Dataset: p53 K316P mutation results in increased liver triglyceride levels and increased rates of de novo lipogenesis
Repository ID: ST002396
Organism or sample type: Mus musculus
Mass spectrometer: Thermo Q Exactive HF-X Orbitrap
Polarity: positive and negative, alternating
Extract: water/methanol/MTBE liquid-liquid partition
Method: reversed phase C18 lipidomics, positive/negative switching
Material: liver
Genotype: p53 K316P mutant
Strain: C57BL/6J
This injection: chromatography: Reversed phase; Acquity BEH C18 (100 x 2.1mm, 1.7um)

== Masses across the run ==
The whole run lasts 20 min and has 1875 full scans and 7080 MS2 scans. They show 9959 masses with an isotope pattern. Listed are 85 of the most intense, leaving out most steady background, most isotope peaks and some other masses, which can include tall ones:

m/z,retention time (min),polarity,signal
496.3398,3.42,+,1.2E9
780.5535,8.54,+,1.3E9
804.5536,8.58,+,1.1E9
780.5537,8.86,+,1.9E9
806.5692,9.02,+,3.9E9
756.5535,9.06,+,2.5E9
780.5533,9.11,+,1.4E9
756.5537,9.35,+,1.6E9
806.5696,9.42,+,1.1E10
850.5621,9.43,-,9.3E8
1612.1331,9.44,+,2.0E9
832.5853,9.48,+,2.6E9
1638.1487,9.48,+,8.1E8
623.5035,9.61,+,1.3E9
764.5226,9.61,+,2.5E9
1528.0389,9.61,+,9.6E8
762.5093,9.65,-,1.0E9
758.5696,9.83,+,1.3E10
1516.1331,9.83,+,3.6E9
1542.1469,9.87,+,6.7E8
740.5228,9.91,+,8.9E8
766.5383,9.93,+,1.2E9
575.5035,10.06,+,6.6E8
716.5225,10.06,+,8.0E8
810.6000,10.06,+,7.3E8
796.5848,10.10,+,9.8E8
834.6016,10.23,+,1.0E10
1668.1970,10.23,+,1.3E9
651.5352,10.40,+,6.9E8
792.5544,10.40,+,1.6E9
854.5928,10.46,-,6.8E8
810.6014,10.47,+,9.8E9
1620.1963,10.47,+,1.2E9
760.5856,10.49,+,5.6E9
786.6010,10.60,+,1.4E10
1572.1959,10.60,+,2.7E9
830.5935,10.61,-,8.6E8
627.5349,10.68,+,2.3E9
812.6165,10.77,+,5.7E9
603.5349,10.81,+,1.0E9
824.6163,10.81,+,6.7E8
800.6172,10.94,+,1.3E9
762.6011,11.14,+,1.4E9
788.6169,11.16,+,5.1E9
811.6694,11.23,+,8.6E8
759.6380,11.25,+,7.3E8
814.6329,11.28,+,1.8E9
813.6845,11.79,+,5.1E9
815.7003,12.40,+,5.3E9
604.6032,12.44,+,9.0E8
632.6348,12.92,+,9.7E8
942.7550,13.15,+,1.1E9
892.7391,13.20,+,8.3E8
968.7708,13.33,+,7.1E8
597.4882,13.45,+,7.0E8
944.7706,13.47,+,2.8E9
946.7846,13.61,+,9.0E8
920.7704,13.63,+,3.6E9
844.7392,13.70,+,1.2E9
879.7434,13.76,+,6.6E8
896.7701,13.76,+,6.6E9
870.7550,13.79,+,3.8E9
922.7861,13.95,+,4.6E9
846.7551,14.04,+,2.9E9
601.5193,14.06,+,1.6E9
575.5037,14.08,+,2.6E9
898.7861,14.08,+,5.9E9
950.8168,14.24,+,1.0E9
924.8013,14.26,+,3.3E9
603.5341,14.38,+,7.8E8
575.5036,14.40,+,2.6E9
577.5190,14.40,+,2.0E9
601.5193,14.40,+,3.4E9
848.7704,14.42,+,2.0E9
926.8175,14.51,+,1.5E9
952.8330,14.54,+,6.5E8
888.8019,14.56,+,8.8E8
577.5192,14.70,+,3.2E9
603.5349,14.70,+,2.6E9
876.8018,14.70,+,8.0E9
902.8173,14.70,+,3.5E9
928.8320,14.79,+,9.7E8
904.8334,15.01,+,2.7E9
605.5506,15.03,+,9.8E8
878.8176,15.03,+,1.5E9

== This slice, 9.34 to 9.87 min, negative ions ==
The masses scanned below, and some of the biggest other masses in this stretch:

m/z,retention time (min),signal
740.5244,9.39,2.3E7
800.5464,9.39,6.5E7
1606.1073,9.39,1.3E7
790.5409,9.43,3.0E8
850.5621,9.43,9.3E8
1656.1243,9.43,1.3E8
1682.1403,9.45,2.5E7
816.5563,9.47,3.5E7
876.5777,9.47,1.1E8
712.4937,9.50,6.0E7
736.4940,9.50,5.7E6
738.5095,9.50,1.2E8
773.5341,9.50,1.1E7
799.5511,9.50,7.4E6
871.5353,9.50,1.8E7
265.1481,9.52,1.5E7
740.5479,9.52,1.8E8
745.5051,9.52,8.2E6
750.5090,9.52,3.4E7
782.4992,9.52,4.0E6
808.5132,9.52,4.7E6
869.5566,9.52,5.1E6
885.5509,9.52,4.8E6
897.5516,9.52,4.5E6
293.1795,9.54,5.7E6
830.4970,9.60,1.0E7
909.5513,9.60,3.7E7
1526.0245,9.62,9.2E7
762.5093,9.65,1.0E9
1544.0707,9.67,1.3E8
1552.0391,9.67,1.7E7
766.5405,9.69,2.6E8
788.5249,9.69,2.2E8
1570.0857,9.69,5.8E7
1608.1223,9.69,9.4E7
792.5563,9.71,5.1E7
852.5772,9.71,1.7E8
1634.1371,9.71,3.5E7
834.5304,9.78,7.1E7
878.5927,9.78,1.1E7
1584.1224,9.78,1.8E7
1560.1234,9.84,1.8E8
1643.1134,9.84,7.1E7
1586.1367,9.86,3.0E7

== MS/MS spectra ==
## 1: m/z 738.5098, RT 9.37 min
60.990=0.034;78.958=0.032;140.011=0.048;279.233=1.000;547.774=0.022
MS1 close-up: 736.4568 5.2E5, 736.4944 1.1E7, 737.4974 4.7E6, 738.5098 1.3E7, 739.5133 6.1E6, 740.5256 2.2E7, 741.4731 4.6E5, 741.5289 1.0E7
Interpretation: Level 3: PE 18:2_18:2 | C41H74NO8P | [M-H]-. Chain lengths come from the fragments; sn-positions and double-bond positions are open.
Fragment ions: 140.011: C2H7NO4P-; 279.233: C18H31O2-

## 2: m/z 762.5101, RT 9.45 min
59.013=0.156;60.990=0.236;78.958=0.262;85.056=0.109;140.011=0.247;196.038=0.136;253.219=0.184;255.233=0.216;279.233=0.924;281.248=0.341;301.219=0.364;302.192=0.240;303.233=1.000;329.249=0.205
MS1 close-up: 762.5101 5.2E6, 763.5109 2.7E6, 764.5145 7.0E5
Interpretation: [M-H]- of PE 38:6, C43H74NO8P (rule-based lipid annotation).
Fragment ions: 140.011: C2H7NO4P-; 196.038: C9H8O5-•; 253.219: C16H29O2-; 255.233: C16H31O2-; 279.233: C18H31O2-; 281.248: C18H33O2-; 301.219: C20H29O2-; 302.192: C22H24N-; 329.249: C22H33O2-

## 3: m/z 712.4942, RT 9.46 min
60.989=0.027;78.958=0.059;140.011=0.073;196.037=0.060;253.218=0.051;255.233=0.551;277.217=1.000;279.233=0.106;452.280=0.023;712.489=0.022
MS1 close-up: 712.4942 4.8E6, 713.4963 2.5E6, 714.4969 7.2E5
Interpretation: PE 16:0_18:3, C39H72NO8P, [M-H]-; phosphatidylethanolamine by its class-specific fragments. Chain lengths come from the fragments; sn-positions and double-bond positions are open.
Fragment ions: 253.218: C16H29O2-; 255.233: C16H31O2-; 277.217: C18H29O2-; 279.233: C18H31O2-; 712.489: precursor

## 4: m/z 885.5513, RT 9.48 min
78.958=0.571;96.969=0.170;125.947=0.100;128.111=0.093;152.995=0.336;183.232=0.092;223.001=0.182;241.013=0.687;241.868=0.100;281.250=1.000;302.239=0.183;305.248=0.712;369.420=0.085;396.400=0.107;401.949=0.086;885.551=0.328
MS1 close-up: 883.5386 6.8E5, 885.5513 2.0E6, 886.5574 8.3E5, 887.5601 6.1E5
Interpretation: Lipid: PI 18:1_20:3 (C47H83O13P, [M-H]-). Chain lengths come from the fragments; sn-positions and double-bond positions are open.
Fragment ions: 241.013: C6H10O8P-; 281.250: C18H33O2-; 305.248: C20H33O2-; 885.551: precursor

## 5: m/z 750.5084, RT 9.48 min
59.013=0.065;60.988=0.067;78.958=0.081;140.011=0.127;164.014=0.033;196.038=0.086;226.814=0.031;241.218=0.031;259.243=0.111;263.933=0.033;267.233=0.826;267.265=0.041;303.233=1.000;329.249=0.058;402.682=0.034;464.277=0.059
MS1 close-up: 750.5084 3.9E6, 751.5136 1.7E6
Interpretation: [M-H]- of PE 17:1_20:4, C42H74NO8P (rule-based lipid annotation).
Fragment ions: 140.011: C6H4O4-•; 196.038: C5H11NO5P-; 259.243: C19H31-; 267.233: C17H31O2-; 303.233: C20H31O2-; 329.249: C22H33O2-

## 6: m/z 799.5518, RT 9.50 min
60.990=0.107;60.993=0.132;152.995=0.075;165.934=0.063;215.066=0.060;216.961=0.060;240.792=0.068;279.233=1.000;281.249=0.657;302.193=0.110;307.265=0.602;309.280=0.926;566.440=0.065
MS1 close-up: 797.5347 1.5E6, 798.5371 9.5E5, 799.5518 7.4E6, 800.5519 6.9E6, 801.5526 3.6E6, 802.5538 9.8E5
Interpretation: Fragments are those of a phosphatidylglycerol (or its isomer BMP). Mass fits PG 38:3, C44H81O10P, as [M-H]-.
Fragment ions: 60.993: CHO3-; 152.995: C3H6O5P-; 279.233: C18H31O2-; 281.249: C18H33O2-; 307.265: C20H35O2-; 309.280: C20H37O2-

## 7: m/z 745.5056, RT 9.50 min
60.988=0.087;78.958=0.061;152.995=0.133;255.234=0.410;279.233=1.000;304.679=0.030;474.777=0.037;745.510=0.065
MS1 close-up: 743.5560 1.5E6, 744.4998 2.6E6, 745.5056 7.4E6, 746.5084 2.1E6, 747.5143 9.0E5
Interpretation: [M-H]- of PG 16:0_18:2, C40H75O10P (rule-based lipid annotation).
Fragment ions: 255.234: C16H31O2-; 279.233: C18H31O2-; 745.510: precursor

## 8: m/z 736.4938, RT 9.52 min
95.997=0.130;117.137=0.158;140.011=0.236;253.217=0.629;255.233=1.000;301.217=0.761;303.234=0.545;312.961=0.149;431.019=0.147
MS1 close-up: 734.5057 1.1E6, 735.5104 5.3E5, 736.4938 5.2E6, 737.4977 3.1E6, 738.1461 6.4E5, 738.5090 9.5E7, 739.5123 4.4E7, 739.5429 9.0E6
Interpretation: Lipid: PE 36:5 (C41H72NO8P, [M-H]-). Only the total of carbons and double bonds is known.
Fragment ions: 140.011: C2H7NO4P-; 253.217: C16H29O2-; 255.233: C16H31O2-; 301.217: C20H29O2-; 303.234: C20H31O2-

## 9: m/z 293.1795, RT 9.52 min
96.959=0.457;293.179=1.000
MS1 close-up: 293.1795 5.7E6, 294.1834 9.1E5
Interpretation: Ion C14H29O4S-, likely [M-H]- of C14H30O4S; structure open.

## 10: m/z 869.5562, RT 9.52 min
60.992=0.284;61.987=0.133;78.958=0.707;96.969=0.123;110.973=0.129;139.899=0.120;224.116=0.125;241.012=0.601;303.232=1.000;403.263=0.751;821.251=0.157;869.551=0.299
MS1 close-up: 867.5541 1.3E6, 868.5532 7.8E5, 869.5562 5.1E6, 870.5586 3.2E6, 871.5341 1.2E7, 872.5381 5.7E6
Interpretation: Composition C47H82O12P-; not identified further. A better scan would help confirm this.

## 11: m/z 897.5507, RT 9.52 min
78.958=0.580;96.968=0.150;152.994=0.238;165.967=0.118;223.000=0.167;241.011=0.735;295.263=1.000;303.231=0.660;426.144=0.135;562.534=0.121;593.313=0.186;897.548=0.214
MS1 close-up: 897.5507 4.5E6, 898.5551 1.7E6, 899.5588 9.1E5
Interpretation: Ion formula probably C48H82O13P-. This spectrum alone may not be enough to confirm it.

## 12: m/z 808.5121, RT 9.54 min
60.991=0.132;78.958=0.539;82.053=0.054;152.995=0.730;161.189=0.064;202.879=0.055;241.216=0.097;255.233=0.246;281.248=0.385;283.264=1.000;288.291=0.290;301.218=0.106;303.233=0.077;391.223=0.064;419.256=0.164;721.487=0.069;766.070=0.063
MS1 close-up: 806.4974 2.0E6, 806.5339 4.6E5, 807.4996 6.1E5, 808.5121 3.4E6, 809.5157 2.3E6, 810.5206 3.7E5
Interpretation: Lipid: PS 38:5 (C44H76NO10P, [M-H]-). Sum composition; the individual chains are not resolved.
Fragment ions: 283.264: C18H35O2-; 288.291: C17H38NO2-; 301.218: C20H29O2-; 303.233: C20H31O2-

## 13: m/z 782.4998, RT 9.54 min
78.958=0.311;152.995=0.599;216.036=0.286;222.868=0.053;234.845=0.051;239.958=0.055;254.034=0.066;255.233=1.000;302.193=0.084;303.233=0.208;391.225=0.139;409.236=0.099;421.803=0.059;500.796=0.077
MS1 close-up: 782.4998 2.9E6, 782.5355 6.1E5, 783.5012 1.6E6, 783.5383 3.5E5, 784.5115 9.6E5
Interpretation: Appears at about the same time as scan 8, and the two masses fit one molecule, C41H72NO8P, as [M-H]- there and [M+HCOO]- here. So this ion is probably C42H73NO10P-.
Fragment ions: 255.233: C16H31O2-; 302.193: C22H24N-; 303.233: C20H31O2-; 391.225: C19H36O6P-; 409.236: C19H38O7P-

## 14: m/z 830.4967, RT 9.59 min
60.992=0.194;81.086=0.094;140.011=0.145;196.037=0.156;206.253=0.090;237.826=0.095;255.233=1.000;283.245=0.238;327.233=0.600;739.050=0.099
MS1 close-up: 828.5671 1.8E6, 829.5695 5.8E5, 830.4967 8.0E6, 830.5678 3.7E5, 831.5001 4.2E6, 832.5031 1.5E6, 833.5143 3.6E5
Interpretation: Composition C44H74NNaO10P-; not identified further. (p = 0.94). Likely class: Glycerophospholipids. This ion alone may not settle the call.
Fragment ions: 60.992: CHO3-; 196.037: C3H12NNaO5P-; 283.245: C21H31-

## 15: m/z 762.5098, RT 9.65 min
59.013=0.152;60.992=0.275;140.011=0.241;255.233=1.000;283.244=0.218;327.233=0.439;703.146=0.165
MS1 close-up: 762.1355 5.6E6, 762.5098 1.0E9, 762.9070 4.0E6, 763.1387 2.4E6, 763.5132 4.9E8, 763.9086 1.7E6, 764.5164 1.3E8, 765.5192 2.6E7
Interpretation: [M-H]- of PE 38:6, C43H74NO8P. (p = 0.93).
Fragment ions: 255.233: C16H31O2-; 283.244: C21H31-

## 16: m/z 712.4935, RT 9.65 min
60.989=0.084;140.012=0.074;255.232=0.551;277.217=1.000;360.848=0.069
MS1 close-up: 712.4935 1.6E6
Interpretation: PE 16:0_18:3, C39H72NO8P, [M-H]-; phosphatidylethanolamine by its class-specific fragments.
Fragment ions: 140.012: C2H7NO4P-; 277.217: C18H29O2-

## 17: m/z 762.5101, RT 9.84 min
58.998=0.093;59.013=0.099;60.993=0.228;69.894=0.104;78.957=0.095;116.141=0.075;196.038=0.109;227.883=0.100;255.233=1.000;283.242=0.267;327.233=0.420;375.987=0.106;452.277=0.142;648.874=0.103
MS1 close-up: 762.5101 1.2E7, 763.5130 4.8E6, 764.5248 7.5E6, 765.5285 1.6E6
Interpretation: Lipid: PE 16:0_22:6 (C43H74NO8P, [M-H]-).
Fragment ions: 60.993: CHO3-; 196.038: C5H11NO5P-; 255.233: C16H31O2-

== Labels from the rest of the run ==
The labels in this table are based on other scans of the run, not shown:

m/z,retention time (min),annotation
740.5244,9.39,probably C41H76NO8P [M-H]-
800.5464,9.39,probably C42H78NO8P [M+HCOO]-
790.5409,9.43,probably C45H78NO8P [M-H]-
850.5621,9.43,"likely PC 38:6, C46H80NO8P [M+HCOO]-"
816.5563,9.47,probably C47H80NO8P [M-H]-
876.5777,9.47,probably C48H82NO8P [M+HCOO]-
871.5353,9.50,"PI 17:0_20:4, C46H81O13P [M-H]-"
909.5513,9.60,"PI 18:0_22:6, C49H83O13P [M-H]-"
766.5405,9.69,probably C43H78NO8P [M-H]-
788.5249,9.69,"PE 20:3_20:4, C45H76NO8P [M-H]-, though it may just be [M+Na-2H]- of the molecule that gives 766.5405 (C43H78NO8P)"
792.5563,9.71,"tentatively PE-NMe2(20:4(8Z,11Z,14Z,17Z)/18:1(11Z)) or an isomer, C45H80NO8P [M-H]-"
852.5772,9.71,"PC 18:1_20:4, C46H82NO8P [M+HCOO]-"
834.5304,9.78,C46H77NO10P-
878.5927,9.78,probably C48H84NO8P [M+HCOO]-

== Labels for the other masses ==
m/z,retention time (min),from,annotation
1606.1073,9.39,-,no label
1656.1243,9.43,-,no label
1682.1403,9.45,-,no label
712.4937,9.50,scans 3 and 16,"PE 16:0_18:3, C39H72NO8P [M-H]-"
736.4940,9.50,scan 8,"PE 36:5, C41H72NO8P [M-H]-"
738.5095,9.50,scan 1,"PE 18:2_18:2, C41H74NO8P [M-H]-"
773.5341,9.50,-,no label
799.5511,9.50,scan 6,"PG 38:3 or its isomer BMP, C44H81O10P [M-H]-"
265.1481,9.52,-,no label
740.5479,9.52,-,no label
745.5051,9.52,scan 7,"PG 16:0_18:2 or its isomer BMP, C40H75O10P [M-H]-"
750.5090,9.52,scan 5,"PE 17:1_20:4, C42H74NO8P [M-H]-"
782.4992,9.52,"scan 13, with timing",probably [M+HCOO]- of the molecule that gives 736.4940 (PE 36:5)
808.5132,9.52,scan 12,"PS 38:5, C44H76NO10P [M-H]-"
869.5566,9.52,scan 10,probably C47H82O12P-
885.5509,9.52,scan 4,"PI 18:1_20:3, C47H83O13P [M-H]-"
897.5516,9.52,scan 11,tentatively C48H82O13P-
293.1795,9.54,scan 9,probably C14H30O4S [M-H]-
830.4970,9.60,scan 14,probably C44H74NNaO10P-
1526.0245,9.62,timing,probably [2M-H]- of the molecule that gives 762.5093 (PE 38:6)
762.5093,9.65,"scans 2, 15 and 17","PE 38:6, C43H74NO8P [M-H]-"
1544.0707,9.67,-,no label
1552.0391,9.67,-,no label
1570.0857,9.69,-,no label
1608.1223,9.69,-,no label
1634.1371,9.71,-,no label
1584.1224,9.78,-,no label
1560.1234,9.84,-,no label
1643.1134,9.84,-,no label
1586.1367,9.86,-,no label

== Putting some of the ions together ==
- At 9.50 min, 2 masses probably come from one molecule, PE 36:5 (C41H72NO8P): 736.4940 [M-H]- and 782.4992 [M+HCOO]-.
- At 9.65 min, 2 masses probably come from one molecule, PE 38:6 (C43H74NO8P): 762.5093 [M-H]- and 1526.0245 [2M-H]-.